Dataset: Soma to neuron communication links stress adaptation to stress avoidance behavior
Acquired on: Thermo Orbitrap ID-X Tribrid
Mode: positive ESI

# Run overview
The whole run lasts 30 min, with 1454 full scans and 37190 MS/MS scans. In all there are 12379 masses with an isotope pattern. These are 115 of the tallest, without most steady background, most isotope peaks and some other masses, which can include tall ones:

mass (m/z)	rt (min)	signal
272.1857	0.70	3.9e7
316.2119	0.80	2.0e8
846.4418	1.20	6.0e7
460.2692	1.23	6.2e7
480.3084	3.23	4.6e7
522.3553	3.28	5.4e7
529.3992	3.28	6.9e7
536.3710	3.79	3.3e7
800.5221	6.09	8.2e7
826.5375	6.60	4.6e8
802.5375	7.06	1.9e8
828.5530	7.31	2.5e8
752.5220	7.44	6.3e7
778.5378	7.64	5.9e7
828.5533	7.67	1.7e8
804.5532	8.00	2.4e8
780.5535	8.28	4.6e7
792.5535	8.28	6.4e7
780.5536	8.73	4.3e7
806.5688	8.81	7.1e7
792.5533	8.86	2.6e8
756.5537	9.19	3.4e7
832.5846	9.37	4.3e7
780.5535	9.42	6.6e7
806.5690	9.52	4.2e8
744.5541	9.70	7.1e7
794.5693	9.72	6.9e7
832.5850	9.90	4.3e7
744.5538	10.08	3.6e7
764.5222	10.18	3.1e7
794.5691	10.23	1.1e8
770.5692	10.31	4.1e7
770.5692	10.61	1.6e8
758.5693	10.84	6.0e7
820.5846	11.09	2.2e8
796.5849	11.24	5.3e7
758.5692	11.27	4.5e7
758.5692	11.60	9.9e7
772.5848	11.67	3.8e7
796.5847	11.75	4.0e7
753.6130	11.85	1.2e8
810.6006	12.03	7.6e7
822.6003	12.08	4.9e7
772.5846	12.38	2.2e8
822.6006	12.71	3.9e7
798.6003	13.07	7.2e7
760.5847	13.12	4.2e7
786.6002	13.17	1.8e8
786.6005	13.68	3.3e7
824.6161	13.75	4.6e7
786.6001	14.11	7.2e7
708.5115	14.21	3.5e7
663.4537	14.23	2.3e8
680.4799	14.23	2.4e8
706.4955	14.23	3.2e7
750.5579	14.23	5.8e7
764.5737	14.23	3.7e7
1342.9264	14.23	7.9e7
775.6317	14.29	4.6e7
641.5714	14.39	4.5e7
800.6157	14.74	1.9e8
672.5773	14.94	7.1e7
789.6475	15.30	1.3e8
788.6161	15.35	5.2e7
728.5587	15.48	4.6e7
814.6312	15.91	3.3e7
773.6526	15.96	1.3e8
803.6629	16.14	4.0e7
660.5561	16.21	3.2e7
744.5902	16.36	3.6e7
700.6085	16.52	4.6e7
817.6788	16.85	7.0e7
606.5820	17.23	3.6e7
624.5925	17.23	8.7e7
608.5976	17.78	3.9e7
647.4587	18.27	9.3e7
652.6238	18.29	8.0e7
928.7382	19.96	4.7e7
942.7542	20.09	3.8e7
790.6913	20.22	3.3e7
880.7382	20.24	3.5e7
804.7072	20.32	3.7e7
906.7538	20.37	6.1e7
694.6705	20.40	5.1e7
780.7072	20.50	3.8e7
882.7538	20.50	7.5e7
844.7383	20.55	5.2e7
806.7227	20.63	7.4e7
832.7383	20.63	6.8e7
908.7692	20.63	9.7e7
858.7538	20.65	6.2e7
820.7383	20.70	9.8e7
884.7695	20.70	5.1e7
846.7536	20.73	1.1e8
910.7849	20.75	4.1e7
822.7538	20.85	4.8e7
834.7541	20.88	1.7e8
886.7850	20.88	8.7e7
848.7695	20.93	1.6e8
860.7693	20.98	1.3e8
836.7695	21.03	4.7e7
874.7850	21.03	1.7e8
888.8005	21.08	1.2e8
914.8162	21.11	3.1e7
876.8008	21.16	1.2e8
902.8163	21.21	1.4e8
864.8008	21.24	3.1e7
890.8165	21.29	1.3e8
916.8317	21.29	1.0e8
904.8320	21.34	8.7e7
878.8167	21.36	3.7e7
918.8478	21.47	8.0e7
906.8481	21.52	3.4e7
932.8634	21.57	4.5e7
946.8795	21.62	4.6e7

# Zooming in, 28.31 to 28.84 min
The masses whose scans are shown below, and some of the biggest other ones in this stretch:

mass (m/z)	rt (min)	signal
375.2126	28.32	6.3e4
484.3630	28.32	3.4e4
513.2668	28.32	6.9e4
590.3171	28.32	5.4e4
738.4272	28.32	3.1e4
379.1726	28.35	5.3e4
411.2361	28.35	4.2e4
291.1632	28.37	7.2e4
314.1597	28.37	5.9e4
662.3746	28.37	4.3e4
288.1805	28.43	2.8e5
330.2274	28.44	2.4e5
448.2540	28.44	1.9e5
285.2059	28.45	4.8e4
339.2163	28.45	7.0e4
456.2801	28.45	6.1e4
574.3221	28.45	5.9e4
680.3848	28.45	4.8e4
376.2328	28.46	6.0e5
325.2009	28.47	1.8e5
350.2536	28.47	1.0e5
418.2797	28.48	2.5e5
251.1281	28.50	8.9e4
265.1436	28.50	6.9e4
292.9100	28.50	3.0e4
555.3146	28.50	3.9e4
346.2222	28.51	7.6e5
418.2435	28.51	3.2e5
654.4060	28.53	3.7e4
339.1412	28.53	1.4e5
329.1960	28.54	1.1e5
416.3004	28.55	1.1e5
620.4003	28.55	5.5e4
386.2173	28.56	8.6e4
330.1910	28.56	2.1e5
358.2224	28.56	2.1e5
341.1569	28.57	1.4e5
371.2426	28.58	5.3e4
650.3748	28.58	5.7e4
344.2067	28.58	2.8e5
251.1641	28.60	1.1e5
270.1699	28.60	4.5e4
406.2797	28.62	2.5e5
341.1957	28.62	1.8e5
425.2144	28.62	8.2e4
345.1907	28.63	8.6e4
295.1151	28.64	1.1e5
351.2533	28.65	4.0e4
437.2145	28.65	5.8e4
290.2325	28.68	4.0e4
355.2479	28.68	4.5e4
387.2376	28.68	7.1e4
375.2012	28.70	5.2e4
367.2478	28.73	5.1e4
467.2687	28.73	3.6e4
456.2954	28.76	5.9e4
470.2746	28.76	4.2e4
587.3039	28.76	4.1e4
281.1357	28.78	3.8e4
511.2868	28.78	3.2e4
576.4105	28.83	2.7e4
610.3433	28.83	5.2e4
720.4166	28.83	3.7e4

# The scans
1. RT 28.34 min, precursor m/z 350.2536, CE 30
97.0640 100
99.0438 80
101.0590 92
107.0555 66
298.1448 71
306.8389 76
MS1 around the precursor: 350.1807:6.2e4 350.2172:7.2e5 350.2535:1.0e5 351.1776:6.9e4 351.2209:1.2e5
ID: Best ion formula, uncertain: C17H36NO6+. A better scan would help confirm this. Confidence 0.77. The spectrum may be mixed.
Peaks: m/z 97.0640 C6H9O+ | m/z 99.0438 C5H7O2+ | m/z 101.0590 C5H9O2+

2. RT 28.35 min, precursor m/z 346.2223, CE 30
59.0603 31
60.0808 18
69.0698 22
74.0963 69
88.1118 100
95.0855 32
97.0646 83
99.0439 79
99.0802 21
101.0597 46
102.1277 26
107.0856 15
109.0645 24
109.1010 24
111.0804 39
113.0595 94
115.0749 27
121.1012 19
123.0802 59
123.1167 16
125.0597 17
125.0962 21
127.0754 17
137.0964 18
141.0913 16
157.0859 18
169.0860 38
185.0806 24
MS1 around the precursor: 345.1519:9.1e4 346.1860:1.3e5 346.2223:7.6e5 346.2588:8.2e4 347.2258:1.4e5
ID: Best ion formula, uncertain: C17H32NO6+. A better scan would help confirm this. Confidence 0.87.
Peaks: m/z 60.0808 C3H10N+ | m/z 69.0698 C5H9+ | m/z 74.0963 C4H12N+ | m/z 88.1118 C5H14N+ | m/z 95.0855 C7H11+ | m/z 97.0646 C6H9O+ | m/z 99.0439 C5H7O2+ | m/z 99.0802 C6H11O+ | m/z 101.0597 C5H9O2+ | m/z 102.1277 C6H16N+ | m/z 107.0856 C8H11+ | m/z 109.0645 C7H9O+ | m/z 109.1010 C8H13+ | m/z 111.0804 C7H11O+ | m/z 113.0595 C6H9O2+ | m/z 115.0749 C6H11O2+ | m/z 121.1012 C9H13+ | m/z 123.0802 C8H11O+ | m/z 123.1167 C9H15+ | m/z 125.0597 C7H9O2+ | m/z 125.0962 C8H13O+ | m/z 127.0754 C7H11O2+ | m/z 137.0964 C9H13O+ | m/z 141.0913 C8H13O2+ | m/z 157.0859 C8H13O3+ (loss of C9H19NO3) | m/z 169.0860 C9H13O3+ (loss of C8H19NO3) | m/z 185.0806 C9H13O4+ (loss of C8H19NO2)

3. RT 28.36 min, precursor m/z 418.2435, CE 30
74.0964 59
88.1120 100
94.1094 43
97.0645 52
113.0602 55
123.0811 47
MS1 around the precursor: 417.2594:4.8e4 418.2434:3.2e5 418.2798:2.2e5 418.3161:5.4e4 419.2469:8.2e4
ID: Best ion formula, uncertain: C20H36NO8+. Another ion of the same compound would help confirm this. Confidence 0.61.
Peaks: m/z 74.0964 C4H12N+ | m/z 88.1120 C5H14N+ | m/z 97.0645 C6H9O+ | m/z 113.0602 C6H9O2+ | m/z 123.0811 C8H11O+

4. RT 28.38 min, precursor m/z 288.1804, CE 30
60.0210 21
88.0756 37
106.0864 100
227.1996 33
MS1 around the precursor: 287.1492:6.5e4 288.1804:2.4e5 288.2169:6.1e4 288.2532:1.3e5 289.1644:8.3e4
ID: Ion formula C14H26NO5+; adduct and structure open. A better scan would help confirm this. Confidence 0.95.
Peaks: m/z 88.0756 C4H10NO+ | m/z 106.0864 C4H12NO2+ (loss of C10H14O3)

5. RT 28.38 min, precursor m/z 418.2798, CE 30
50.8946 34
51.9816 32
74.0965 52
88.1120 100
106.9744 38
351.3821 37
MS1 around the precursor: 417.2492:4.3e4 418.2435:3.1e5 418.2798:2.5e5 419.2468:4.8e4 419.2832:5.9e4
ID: Best ion formula, uncertain: C21H40NO7+. A better scan would help confirm this. Confidence 0.88. The spectrum may be mixed.
Peaks: m/z 74.0965 C4H12N+ | m/z 88.1120 C5H14N+

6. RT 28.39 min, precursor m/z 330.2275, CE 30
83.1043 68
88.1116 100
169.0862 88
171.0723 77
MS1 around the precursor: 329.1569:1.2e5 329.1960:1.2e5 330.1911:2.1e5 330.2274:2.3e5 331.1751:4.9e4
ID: Best ion formula, uncertain: C17H32NO5+. Confidence 0.89. The spectrum may be mixed.
Peaks: m/z 88.1116 C5H14N+ | m/z 169.0862 C9H13O3+ (loss of C8H19NO2)

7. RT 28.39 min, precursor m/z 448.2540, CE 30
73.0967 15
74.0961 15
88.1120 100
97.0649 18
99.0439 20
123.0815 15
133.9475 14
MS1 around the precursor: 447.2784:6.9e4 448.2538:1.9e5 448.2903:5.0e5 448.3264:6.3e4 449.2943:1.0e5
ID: Low-mass fragments fit 99.0439 C5H7O2+, 97.0649 C6H9O+, 88.1120 C5H14N+, 74.0961 C4H12N+. The spectrum may be mixed.

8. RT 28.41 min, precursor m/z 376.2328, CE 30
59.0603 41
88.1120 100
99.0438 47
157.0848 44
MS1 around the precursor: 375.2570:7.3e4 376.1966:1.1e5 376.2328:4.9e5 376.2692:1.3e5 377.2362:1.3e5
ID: Best ion formula, uncertain: C18H34NO7+. A better scan would help confirm this. Confidence 0.83.
Peaks: m/z 88.1120 C5H14N+ | m/z 99.0438 C5H7O2+ | m/z 157.0848 C8H13O3+

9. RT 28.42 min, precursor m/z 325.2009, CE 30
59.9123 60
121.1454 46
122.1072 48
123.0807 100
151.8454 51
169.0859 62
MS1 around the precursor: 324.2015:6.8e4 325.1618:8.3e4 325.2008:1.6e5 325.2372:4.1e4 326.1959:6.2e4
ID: Ion formula C18H29O5+; adduct and structure open. A better scan would help confirm this. Some main peaks are unassigned, so the spectrum may be mixed. The spectrum may be mixed.

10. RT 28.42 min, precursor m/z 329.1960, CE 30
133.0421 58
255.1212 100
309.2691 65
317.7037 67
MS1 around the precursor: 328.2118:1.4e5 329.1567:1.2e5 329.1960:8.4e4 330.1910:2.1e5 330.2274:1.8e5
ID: Best ion formula, uncertain: C17H29O6+. Another ion of the same compound would help confirm this. Some main peaks are unassigned, so the spectrum may be mixed. The spectrum may be mixed.

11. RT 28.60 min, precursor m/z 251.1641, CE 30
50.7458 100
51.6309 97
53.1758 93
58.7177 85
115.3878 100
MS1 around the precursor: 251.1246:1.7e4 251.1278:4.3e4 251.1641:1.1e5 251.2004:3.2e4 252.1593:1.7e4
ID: Best ion formula, uncertain: C15H23O3+. A better scan would help confirm this. Some main peaks are unassigned, so the spectrum may be mixed. The spectrum may be mixed.

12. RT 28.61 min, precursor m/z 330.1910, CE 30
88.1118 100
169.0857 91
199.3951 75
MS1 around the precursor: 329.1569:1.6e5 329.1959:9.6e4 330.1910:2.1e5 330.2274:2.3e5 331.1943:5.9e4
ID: Best ion formula, uncertain: C16H28NO6+. Confidence 0.85. The spectrum may be mixed.
Peaks: m/z 88.1118 C5H14N+ | m/z 169.0857 C9H13O3+ (loss of C7H15NO3)

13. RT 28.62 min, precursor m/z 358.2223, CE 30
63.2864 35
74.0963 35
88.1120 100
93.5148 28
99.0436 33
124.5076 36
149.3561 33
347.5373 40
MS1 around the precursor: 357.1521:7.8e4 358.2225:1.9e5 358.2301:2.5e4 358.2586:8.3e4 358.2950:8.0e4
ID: Best ion formula, uncertain: C18H32NO6+. Some main peaks are unassigned, so the spectrum may be mixed. The spectrum may be mixed.

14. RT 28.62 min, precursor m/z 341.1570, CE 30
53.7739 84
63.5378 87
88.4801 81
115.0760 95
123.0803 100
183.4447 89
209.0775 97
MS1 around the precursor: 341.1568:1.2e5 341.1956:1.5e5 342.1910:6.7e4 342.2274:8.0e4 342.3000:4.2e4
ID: Best ion formula, uncertain: C15H26NaO7+. Another ion of the same compound would help confirm this. Some main peaks are unassigned, so the spectrum may be mixed. The spectrum may be mixed.

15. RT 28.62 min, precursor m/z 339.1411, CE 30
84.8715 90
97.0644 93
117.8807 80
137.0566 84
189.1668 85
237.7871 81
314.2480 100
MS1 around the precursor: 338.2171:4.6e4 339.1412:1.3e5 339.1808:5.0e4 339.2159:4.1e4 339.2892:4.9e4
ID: Ion formula C15H24NaO7+; adduct and structure open. Another ion of the same compound would help confirm this. Some main peaks are unassigned, so the spectrum may be mixed. The spectrum may be mixed.

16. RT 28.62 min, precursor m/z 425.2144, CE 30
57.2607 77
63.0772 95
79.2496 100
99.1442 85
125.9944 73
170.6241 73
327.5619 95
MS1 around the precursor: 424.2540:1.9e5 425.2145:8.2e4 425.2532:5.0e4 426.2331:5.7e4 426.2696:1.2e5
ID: Best ion formula, uncertain: C20H34NaO8+. Another ion of the same compound would help confirm this. Some main peaks are unassigned, so the spectrum may be mixed. The spectrum may be mixed.

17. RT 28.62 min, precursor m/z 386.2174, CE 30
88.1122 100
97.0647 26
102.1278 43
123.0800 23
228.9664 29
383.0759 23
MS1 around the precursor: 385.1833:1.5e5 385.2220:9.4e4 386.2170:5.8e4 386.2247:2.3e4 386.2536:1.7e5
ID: Best ion formula, uncertain: C19H32NO7+. Another ion of the same compound would help confirm this. Confidence 0.66. The spectrum may be mixed.
Peaks: m/z 88.1122 C5H14N+ | m/z 97.0647 C6H9O+ | m/z 102.1278 C6H16N+ | m/z 123.0800 C8H11O+

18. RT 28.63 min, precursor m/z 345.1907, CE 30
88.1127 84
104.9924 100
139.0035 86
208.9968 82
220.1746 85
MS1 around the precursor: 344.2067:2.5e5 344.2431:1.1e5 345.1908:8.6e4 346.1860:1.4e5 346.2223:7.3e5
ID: Best ion formula, uncertain: C17H29O7+. Another ion of the same compound would help confirm this. Some main peaks are unassigned, so the spectrum may be mixed. The spectrum may be mixed.

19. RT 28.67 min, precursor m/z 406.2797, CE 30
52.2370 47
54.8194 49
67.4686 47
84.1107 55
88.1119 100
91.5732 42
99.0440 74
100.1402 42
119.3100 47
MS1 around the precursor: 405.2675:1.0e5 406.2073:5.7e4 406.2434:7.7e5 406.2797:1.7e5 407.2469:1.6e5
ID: Best ion formula, uncertain: C20H40NO7+. A better scan would help confirm this. Some main peaks are unassigned, so the spectrum may be mixed. The spectrum may be mixed.

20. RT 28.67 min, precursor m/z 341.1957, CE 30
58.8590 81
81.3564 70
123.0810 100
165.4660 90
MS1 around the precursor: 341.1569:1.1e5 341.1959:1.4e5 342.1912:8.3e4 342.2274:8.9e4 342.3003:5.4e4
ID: Best ion formula, uncertain: C18H29O6+. A better scan would help confirm this. Some main peaks are unassigned, so the spectrum may be mixed. The spectrum may be mixed.

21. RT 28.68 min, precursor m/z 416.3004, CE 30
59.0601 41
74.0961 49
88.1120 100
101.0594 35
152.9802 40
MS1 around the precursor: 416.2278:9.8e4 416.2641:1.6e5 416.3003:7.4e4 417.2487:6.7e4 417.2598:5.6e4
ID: Best ion formula, uncertain: C22H42NO6+. A better scan would help confirm this. Confidence 0.83. The spectrum may be mixed.
Peaks: m/z 74.0961 C4H12N+ | m/z 88.1120 C5H14N+ | m/z 101.0594 C5H9O2+

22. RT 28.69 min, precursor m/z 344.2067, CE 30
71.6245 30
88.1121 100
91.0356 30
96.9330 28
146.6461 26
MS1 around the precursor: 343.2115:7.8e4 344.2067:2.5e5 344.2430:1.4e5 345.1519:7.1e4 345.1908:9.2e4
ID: Best ion formula, uncertain: C17H30NO6+. A better scan would help confirm this. Some main peaks are unassigned, so the spectrum may be mixed.

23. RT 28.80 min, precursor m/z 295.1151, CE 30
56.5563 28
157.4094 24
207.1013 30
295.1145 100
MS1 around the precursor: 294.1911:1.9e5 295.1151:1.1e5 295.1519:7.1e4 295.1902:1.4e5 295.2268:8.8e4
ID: Ion formula C13H20NaO6+; adduct and structure open. Another ion of the same compound would help confirm this. The spectrum may be mixed.

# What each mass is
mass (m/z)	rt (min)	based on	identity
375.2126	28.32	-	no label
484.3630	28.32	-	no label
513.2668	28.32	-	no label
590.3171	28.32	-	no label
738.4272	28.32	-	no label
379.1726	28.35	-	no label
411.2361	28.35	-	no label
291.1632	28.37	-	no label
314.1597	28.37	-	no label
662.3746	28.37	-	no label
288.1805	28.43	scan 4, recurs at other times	probably C14H26NO5+ (perhaps background, or a peak's tail)
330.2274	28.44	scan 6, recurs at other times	tentatively C17H32NO5+ (the spectrum may be mixed) (perhaps background, or a peak's tail)
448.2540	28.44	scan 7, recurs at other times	no label (perhaps background, or a peak's tail)
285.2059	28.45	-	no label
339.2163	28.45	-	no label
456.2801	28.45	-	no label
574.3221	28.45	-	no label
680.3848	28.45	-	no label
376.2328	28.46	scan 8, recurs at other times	tentatively C18H34NO7+ (perhaps background, or a peak's tail)
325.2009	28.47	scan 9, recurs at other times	probably C18H29O5+ (the spectrum may be mixed) (perhaps background, or a peak's tail)
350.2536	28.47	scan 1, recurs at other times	tentatively C17H36NO6+ (the spectrum may be mixed) (perhaps background, or a peak's tail)
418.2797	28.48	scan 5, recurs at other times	tentatively C21H40NO7+ (the spectrum may be mixed) (perhaps background, or a peak's tail)
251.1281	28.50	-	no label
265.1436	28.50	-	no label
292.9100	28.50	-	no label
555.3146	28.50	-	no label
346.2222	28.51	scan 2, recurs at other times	tentatively C17H32NO6+ (perhaps background, or a peak's tail)
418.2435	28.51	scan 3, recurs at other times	tentatively C20H36NO8+ (perhaps background, or a peak's tail)
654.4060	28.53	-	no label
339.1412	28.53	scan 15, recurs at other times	probably C15H24NaO7+ (the spectrum may be mixed) (perhaps background, or a peak's tail)
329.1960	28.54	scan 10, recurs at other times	tentatively C17H29O6+ (the spectrum may be mixed) (perhaps background, or a peak's tail)
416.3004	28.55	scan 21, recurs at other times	tentatively C22H42NO6+ (the spectrum may be mixed) (perhaps background, or a peak's tail)
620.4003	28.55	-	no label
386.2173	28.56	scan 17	tentatively C19H32NO7+ (the spectrum may be mixed)
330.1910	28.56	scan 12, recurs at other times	tentatively C16H28NO6+ (the spectrum may be mixed) (perhaps background, or a peak's tail)
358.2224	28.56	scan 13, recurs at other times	tentatively C18H32NO6+ (the spectrum may be mixed) (perhaps background, or a peak's tail)
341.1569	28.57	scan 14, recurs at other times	tentatively C15H26NaO7+ (the spectrum may be mixed) (perhaps background, or a peak's tail)
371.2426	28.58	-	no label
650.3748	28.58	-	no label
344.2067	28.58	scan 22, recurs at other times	tentatively C17H30NO6+ (the spectrum may be mixed) (perhaps background, or a peak's tail)
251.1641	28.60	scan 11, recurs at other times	tentatively C15H23O3+ (the spectrum may be mixed) (perhaps background, or a peak's tail)
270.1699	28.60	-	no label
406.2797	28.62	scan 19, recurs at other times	tentatively C20H40NO7+ (the spectrum may be mixed) (perhaps background, or a peak's tail)
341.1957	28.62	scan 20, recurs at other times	tentatively C18H29O6+ (the spectrum may be mixed) (perhaps background, or a peak's tail)
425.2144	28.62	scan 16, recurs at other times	tentatively C20H34NaO8+ (the spectrum may be mixed) (perhaps background, or a peak's tail)
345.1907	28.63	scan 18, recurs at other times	tentatively C17H29O7+ (the spectrum may be mixed) (perhaps background, or a peak's tail)
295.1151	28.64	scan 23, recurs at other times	probably C13H20NaO6+ (the spectrum may be mixed) (perhaps background, or a peak's tail)
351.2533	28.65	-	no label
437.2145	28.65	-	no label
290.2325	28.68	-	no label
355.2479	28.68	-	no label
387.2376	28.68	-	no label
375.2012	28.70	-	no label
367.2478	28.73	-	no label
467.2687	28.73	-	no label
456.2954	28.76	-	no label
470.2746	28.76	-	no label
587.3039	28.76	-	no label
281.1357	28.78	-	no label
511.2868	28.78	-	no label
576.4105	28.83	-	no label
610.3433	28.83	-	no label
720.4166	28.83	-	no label